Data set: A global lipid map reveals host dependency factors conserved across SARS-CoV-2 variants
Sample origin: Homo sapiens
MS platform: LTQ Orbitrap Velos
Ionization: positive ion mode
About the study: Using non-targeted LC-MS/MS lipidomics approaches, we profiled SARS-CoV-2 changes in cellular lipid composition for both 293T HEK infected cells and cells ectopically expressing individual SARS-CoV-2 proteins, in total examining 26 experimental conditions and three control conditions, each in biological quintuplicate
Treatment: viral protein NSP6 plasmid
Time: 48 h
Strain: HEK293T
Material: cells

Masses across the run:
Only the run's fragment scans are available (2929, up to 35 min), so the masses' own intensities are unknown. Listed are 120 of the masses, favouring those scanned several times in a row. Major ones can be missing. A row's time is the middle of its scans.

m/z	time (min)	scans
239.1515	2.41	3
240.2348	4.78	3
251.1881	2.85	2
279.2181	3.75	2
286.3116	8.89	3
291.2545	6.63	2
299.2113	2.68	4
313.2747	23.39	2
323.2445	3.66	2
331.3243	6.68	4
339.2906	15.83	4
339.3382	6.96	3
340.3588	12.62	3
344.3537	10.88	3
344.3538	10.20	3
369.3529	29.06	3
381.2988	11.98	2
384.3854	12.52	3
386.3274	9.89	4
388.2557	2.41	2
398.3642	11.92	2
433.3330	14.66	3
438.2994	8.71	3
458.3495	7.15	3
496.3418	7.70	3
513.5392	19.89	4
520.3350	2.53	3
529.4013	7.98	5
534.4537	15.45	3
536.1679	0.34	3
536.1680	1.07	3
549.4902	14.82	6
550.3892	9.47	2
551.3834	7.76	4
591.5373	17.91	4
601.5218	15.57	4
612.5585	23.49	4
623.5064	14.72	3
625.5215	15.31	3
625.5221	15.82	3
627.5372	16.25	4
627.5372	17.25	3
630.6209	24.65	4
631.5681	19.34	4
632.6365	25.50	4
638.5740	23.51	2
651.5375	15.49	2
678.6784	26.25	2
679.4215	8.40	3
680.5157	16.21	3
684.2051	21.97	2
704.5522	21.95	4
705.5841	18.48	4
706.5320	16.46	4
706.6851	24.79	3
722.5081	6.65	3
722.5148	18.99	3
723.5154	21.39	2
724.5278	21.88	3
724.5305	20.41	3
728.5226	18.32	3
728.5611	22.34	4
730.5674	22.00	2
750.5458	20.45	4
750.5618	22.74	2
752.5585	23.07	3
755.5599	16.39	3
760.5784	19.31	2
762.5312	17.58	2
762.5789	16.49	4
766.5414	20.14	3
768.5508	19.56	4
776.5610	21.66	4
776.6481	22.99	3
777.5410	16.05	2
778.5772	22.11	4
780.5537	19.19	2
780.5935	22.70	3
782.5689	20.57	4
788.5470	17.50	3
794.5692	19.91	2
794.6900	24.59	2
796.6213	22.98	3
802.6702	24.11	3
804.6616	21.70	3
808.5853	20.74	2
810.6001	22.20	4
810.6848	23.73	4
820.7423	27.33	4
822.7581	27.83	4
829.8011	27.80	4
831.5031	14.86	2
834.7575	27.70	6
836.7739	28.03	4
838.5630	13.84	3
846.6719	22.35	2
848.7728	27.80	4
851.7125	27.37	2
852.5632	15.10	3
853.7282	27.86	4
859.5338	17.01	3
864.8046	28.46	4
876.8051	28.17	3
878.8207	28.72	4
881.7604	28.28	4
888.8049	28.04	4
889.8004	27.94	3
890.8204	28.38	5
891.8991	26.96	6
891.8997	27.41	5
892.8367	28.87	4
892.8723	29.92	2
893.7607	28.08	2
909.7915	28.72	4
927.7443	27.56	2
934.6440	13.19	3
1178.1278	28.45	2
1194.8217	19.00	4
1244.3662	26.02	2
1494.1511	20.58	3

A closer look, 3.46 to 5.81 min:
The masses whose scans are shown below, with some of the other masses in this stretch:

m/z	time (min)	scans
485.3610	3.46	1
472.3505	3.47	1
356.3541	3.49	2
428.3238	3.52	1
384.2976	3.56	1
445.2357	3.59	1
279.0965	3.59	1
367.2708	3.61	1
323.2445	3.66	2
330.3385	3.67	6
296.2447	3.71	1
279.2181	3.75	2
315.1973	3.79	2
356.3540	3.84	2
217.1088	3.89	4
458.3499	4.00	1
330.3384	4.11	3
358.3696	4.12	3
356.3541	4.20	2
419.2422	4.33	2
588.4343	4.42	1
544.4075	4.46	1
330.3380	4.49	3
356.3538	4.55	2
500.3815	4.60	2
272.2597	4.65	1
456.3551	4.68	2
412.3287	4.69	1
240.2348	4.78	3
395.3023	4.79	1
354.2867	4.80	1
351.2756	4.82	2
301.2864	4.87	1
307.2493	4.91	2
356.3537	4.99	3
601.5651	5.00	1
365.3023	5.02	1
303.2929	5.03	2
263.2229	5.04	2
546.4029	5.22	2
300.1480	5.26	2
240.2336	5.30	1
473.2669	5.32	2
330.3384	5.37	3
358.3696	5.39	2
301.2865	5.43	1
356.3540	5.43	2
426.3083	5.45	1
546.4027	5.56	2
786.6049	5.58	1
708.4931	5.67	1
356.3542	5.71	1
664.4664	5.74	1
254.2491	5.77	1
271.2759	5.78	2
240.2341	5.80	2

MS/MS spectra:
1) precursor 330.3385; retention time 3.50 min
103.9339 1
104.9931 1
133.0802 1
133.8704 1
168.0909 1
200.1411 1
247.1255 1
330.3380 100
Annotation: Tentative composition C20H44NO2+. A better scan would help confirm this.

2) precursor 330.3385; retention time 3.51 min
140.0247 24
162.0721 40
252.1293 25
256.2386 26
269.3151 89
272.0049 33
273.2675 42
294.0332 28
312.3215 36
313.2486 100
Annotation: Tentative composition C20H44NO2+. A better scan would help confirm this. Some main peaks are unassigned, so the spectrum may be mixed.

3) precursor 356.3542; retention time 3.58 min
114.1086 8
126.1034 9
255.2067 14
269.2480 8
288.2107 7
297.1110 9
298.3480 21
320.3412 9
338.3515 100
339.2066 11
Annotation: Tentative composition C22H46NO2+. Some main peaks are unassigned, so the spectrum may be mixed.

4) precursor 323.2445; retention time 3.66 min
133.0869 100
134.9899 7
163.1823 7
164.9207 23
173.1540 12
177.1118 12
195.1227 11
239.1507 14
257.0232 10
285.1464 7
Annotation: Tentative composition C16H35O6+. Another ion of the same compound would help confirm this. (p = 0.61).
Fragment ions: 239.1507 C10H23O6+; 195.1227 C8H19O5+; 173.1540 C10H21O2+; 133.0869 C6H13O3+

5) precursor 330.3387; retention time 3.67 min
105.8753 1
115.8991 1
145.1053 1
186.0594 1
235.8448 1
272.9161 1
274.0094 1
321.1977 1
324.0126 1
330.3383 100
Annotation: Tentative composition C20H44NO2+. A better scan would help confirm this.

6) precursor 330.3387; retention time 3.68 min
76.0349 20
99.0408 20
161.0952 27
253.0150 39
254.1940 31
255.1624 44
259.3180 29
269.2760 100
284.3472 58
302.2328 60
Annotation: Tentative composition C20H44NO2+. A better scan would help confirm this. Some main peaks are unassigned, so the spectrum may be mixed.

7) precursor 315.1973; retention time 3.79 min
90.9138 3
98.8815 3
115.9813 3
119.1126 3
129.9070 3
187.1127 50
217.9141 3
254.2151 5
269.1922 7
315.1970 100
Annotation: Tentative composition C20H27O3+. A better scan would help confirm this. (p = 0.69).
Structure candidates for C20H26O3 [M+H]+, most likely first: CC(C)c1ccc2c(c1)C(=O)CC1C(C)(C(=O)O)CCCC21C 10%; not listed 90%
Fragment ions: 315.1970 C20H27O3+ (precursor); 187.1127 C13H15O+

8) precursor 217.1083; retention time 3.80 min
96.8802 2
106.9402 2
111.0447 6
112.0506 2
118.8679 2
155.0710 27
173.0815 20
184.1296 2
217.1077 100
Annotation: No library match. Tentative formulas, best first: C10H17O5+, score 0.48. By mass alone: 173.0815 C8H13O4+, 155.0710 C8H11O3+, 111.0447 C6H7O2+.

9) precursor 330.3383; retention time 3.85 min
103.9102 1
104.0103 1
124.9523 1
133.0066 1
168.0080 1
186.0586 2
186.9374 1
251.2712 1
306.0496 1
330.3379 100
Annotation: Tentative composition C20H44NO2+.

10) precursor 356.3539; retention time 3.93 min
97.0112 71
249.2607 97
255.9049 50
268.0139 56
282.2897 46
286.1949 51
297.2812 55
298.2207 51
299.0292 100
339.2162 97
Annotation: Tentative composition C22H46NO2+. Some main peaks are unassigned, so the spectrum may be mixed.

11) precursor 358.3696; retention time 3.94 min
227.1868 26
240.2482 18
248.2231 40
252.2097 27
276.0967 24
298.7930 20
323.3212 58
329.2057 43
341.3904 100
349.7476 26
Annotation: Tentative composition C22H48NO2+. Some main peaks are unassigned, so the spectrum may be mixed.

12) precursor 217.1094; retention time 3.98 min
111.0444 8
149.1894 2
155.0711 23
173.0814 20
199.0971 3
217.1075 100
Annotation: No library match. Formula: undetermined. By mass alone: 155.0711 C8H11O3+, 111.0444 C6H7O2+.

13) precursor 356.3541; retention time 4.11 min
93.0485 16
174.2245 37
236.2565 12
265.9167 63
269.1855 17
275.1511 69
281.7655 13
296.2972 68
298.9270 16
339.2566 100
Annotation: Tentative composition C22H46NO2+. Some main peaks are unassigned, so the spectrum may be mixed.

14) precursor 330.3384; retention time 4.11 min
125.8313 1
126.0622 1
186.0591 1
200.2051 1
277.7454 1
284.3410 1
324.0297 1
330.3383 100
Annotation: Tentative composition C20H44NO2+.

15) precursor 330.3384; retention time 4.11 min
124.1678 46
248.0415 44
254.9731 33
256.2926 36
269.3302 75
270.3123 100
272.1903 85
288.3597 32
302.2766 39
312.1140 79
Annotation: Tentative composition C20H44NO2+. A better scan would help confirm this. Some main peaks are unassigned, so the spectrum may be mixed.

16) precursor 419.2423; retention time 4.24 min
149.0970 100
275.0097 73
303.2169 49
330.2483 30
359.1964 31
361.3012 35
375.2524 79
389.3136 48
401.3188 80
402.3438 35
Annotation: Tentative composition C22H36NaO6+. Some main peaks are unassigned, so the spectrum may be mixed.

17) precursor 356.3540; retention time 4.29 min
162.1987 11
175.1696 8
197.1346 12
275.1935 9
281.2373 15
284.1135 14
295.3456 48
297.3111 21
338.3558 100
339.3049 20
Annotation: Tentative composition C22H46NO2+. Some main peaks are unassigned, so the spectrum may be mixed.

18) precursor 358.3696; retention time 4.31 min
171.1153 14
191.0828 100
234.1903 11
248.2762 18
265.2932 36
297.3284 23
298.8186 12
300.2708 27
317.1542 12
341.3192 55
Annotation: Tentative composition C22H48NO2+. Some main peaks are unassigned, so the spectrum may be mixed.

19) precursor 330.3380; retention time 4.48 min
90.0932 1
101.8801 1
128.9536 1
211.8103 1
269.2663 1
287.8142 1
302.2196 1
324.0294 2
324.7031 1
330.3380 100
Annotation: Tentative composition C20H44NO2+.

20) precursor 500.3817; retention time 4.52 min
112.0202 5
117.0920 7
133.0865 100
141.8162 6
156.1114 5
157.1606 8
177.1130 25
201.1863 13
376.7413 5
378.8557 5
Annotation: [M+NH4]+ of C24H50O9; best candidate, uncertain: CCCCCCCCOCCOCCOCCOCCOCCOCCOCCOCCO. (p = 0.64). Likely class: Organooxygen compounds.
Structure candidates for C24H50O9 [M+NH4]+, most likely first: CCCCCCCCOCCOCCOCCOCCOCCOCCOCCOCCO 64%; CCCCCCCCC(O)COCCOCCOCCOCCOCCOCCOCCO 3%; not listed 33%
Fragment ions: 201.1863 C12H25O2+; 177.1130 C8H17O4+; 133.0865 C6H13O3+; 117.0920 C6H13O2+

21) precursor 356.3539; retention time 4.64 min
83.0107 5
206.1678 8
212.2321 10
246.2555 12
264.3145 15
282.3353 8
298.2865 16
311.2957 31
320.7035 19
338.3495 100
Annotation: Tentative composition C22H46NO2+. Some main peaks are unassigned, so the spectrum may be mixed.

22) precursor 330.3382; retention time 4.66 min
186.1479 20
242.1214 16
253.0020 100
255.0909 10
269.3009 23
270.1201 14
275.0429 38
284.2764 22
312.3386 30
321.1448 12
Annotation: Tentative composition C20H44NO2+. A better scan would help confirm this. Some main peaks are unassigned, so the spectrum may be mixed.

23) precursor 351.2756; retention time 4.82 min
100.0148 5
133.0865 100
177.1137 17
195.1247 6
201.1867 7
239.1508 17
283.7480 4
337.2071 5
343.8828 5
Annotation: [M+H]+ of C18H38O6; best candidate, uncertain: 3,6,9,12,15-Pentaoxatricosan-1-ol, CCCCCCCCOCCOCCOCCOCCOCCO. (p = 0.69). Likely class: Organooxygen compounds.
Structure candidates for C18H38O6 [M+H]+, most likely first: 3,6,9,12,15-Pentaoxatricosan-1-ol, CCCCCCCCOCCOCCOCCOCCOCCO 69%; not listed 31%
Fragment ions: 239.1508 C10H23O6+; 201.1867 C12H25O2+; 177.1137 C8H17O4+; 133.0865 C6H13O3+

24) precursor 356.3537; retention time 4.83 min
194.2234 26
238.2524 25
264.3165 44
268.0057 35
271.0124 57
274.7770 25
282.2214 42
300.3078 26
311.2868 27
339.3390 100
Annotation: The ion is C22H46NO2+. Some main peaks are unassigned, so the spectrum may be mixed.

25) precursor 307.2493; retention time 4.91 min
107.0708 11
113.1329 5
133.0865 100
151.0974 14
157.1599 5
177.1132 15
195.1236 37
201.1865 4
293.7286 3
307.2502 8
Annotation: [M+H]+ of C16H34O5, probably CCCCCCCCOCCOCCOCCOCCO. (p = 0.82). Likely class: Organooxygen compounds.
Structure candidates for C16H34O5 [M+H]+, most likely first: CCCCCCCCOCCOCCOCCOCCO 82%; not listed 18%
Fragment ions: 307.2502 C16H35O5+ (precursor); 195.1236 C8H19O5+; 177.1132 C8H17O4+; 157.1599 C10H21O+; 151.0974 C6H15O4+; 133.0865 C6H13O3+; 113.1329 C8H17+; 107.0708 C4H11O3+

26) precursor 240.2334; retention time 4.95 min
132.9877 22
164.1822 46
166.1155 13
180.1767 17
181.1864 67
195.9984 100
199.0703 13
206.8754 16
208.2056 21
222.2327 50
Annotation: Tentative composition C15H30NO+. A better scan would help confirm this. Some main peaks are unassigned, so the spectrum may be mixed.

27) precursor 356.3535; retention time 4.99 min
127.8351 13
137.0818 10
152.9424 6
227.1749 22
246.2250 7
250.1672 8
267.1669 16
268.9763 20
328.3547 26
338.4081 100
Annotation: The ion is C22H46NO2+. Some main peaks are unassigned, so the spectrum may be mixed.

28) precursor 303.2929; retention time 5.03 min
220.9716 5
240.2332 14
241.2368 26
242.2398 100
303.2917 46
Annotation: Tentative composition C17H37N2O2+. What was isolated is the M+2 isotope of that ion.

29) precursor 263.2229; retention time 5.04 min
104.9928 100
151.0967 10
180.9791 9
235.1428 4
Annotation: The ion is C14H31O4+. A better scan would help confirm this. Some main peaks are unassigned, so the spectrum may be mixed.

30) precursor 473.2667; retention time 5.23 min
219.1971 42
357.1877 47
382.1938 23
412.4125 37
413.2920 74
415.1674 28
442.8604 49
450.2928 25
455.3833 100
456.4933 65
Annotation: Tentative composition C26H37N2O6+. A better scan would help confirm this. Some main peaks are unassigned, so the spectrum may be mixed.

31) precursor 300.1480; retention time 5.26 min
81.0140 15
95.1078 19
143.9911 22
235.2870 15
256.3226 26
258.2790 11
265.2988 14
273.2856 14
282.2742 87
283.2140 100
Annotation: Tentative composition C14H23ClN3O2+. Some main peaks are unassigned, so the spectrum may be mixed.

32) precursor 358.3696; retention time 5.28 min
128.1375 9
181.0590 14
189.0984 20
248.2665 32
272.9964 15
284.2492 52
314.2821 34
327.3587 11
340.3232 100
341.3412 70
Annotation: Tentative composition C22H48NO2+. Some main peaks are unassigned, so the spectrum may be mixed.

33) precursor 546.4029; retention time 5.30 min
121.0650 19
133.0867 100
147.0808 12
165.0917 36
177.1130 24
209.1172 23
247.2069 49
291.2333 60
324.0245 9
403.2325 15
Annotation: [M+NH4]+ of C29H52O8; a weak lead is CCCCCCCCCc1ccc(OCCOCCOCCOCCOCCOCCOCCO)cc1 or something close to it. (p = 0.51).
Structure candidates for C29H52O8 [M+NH4]+, most likely first: CCCCCCCCCc1ccc(OCCOCCOCCOCCOCCOCCOCCO)cc1 21%; CCCCCCC(C)(C)c1ccc(OCCOCCOCCOCCOCCOCCOCCO)cc1 17%; not listed 62%
Fragment ions: 291.2333 C19H31O2+; 247.2069 C17H27O+; 209.1172 C12H17O3+; 165.0917 C10H13O2+; 147.0808 C10H11O+; 121.0650 C8H9O+

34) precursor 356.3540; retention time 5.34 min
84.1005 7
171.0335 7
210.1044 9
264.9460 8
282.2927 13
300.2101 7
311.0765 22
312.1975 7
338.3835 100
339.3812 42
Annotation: Tentative composition C22H46NO2+. Some main peaks are unassigned, so the spectrum may be mixed.

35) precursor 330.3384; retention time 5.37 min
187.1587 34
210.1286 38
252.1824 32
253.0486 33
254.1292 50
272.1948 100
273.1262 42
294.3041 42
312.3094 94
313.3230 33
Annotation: Tentative composition C20H44NO2+. Some main peaks are unassigned, so the spectrum may be mixed.

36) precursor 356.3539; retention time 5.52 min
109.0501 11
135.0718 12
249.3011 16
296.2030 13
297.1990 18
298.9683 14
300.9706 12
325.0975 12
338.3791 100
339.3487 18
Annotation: Tentative composition C22H46NO2+. Some main peaks are unassigned, so the spectrum may be mixed.

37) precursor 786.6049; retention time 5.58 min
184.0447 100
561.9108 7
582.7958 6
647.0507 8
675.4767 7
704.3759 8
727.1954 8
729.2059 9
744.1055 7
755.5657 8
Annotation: Tentative composition C44H85NO8P+. (p = 0.59) Likely class: Glycerophospholipids.

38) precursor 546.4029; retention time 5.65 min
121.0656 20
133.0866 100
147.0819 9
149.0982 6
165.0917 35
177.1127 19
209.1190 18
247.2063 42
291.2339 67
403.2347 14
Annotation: [M+NH4]+ of C29H52O8; a weak lead is CCCCCCCCCc1ccc(OCCOCCOCCOCCOCCOCCOCCO)cc1 or something close to it. (p = 0.51).
Structure candidates for C29H52O8 [M+NH4]+, most likely first: CCCCCCCCCc1ccc(OCCOCCOCCOCCOCCOCCOCCO)cc1 21%; CCCCCCC(C)(C)c1ccc(OCCOCCOCCOCCOCCOCCOCCO)cc1 17%; not listed 62%
Fragment ions: 403.2347 C20H35O8+; 291.2339 C19H31O2+; 247.2063 C17H27O+; 209.1190 C12H17O3+; 165.0917 C10H13O2+; 147.0819 C10H11O+; 121.0656 C8H9O+

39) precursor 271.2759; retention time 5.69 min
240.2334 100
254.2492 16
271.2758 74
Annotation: [M+H]+ of C16H34N2O; a weak lead is N-[3-(methylamino)propyl]dodecanamide, CCCCCCCCCCCC(=O)NCCCNC or something close to it. (p = 0.67).
Fragment ions: 271.2758 C16H35N2O+ (precursor); 254.2492 C16H32NO+; 240.2334 C15H30NO+

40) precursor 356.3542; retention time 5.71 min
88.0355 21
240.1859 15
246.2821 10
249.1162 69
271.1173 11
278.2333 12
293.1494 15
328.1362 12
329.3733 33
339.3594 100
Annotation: The ion is C22H46NO2+. A better scan would help confirm this. Some main peaks are unassigned, so the spectrum may be mixed.

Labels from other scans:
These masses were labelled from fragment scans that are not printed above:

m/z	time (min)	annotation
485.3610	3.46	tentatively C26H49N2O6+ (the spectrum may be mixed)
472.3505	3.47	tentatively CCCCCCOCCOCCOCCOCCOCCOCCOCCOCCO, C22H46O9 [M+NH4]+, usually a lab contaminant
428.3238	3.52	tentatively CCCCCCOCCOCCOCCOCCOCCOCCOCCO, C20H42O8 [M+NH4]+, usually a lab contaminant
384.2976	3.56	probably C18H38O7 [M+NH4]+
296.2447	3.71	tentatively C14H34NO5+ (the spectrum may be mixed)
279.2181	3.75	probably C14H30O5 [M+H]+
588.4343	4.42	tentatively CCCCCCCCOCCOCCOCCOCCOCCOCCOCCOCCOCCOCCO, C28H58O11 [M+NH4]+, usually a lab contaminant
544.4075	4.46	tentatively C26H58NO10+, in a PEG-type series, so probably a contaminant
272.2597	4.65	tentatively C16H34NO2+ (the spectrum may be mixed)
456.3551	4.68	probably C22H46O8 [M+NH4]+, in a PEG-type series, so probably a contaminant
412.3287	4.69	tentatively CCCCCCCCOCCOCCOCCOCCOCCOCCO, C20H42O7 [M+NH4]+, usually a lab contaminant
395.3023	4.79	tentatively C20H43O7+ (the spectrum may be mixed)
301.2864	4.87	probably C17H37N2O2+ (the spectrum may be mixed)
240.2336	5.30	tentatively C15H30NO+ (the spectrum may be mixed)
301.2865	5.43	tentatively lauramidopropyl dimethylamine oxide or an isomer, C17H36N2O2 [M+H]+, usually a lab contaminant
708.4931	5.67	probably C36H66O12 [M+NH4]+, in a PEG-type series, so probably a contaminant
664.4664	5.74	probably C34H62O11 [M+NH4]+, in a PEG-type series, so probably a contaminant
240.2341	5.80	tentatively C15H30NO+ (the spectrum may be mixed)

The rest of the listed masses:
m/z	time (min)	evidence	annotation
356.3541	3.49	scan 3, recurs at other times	tentatively C22H46NO2+ (the spectrum may be mixed) (perhaps background, or a peak's tail)
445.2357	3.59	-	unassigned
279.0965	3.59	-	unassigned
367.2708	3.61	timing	probably [M+H]+ of the molecule that gives 384.2976 (C18H38O7)
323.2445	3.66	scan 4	tentatively C16H35O6+
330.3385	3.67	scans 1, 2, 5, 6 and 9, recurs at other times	tentatively C20H44NO2+ (perhaps background, or a peak's tail)
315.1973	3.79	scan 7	tentatively C20H27O3+
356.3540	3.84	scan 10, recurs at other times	tentatively C22H46NO2+ (the spectrum may be mixed) (perhaps background, or a peak's tail)
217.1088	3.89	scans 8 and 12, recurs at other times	unassigned (perhaps background, or a peak's tail)
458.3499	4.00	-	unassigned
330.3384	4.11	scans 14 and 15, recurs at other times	tentatively C20H44NO2+ (perhaps background, or a peak's tail)
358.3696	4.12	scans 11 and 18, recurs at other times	tentatively C22H48NO2+ (the spectrum may be mixed) (perhaps background, or a peak's tail)
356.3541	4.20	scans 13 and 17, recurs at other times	tentatively C22H46NO2+ (the spectrum may be mixed) (perhaps background, or a peak's tail)
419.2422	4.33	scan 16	tentatively C22H36NaO6+ (the spectrum may be mixed)
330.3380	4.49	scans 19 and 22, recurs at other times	tentatively C20H44NO2+ (perhaps background, or a peak's tail)
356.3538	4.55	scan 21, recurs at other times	tentatively C22H46NO2+ (the spectrum may be mixed) (perhaps background, or a peak's tail)
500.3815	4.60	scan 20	tentatively CCCCCCCCOCCOCCOCCOCCOCCOCCOCCOCCO, C24H50O9 [M+NH4]+, usually a lab contaminant
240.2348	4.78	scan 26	tentatively C15H30NO+ (the spectrum may be mixed)
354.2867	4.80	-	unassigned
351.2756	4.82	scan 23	tentatively 3,6,9,12,15-Pentaoxatricosan-1-ol, C18H38O6 [M+H]+, usually a lab contaminant
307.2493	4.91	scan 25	likely CCCCCCCCOCCOCCOCCOCCO, C16H34O5 [M+H]+, usually a lab contaminant
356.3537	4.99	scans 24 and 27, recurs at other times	probably C22H46NO2+ (the spectrum may be mixed) (perhaps background, or a peak's tail)
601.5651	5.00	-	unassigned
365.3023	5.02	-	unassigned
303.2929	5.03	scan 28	perhaps an isotope peak of C17H37N2O2+
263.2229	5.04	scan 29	probably C14H31O4+ (the spectrum may be mixed)
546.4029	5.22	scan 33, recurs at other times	tentatively CCCCCCCCCc1ccc(OCCOCCOCCOCCOCCOCCOCCO)cc1 or an isomer, C29H52O8 [M+NH4]+, usually a lab contaminant (perhaps background, or a peak's tail)
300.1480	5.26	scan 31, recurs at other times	tentatively C14H23ClN3O2+ (the spectrum may be mixed) (perhaps background, or a peak's tail)
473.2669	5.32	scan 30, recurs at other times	tentatively C26H37N2O6+ (the spectrum may be mixed) (perhaps background, or a peak's tail)
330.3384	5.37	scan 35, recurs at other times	tentatively C20H44NO2+ (the spectrum may be mixed) (perhaps background, or a peak's tail)
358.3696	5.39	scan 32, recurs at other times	tentatively C22H48NO2+ (the spectrum may be mixed) (perhaps background, or a peak's tail)
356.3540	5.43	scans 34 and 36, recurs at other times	tentatively C22H46NO2+ (the spectrum may be mixed) (perhaps background, or a peak's tail)
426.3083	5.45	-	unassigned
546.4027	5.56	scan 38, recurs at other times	tentatively CCCCCCCCCc1ccc(OCCOCCOCCOCCOCCOCCOCCO)cc1 or an isomer, C29H52O8 [M+NH4]+, usually a lab contaminant (perhaps background, or a peak's tail)
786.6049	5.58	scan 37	tentatively C44H85NO8P+
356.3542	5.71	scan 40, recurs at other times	probably C22H46NO2+ (the spectrum may be mixed) (perhaps background, or a peak's tail)
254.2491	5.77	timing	probably [M+H-NH3]+ of the molecule that gives 271.2759 (tentatively N-[3-(methylamino)propyl]dodecanamide or an isomer), usually a lab contaminant
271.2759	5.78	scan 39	tentatively N-[3-(methylamino)propyl]dodecanamide or an isomer, C16H34N2O [M+H]+, usually a lab contaminant

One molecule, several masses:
- At 3.56 min, 2 masses probably come from one molecule, C18H38O7: 384.2976 [M+NH4]+ and 367.2708 [M+H]+.
- At 5.78 min, 2 masses probably come from one molecule, tentatively N-[3-(methylamino)propyl]dodecanamide or an isomer (C16H34N2O), usually a lab contaminant: 271.2759 [M+H]+ and 254.2491 [M+H-NH3]+.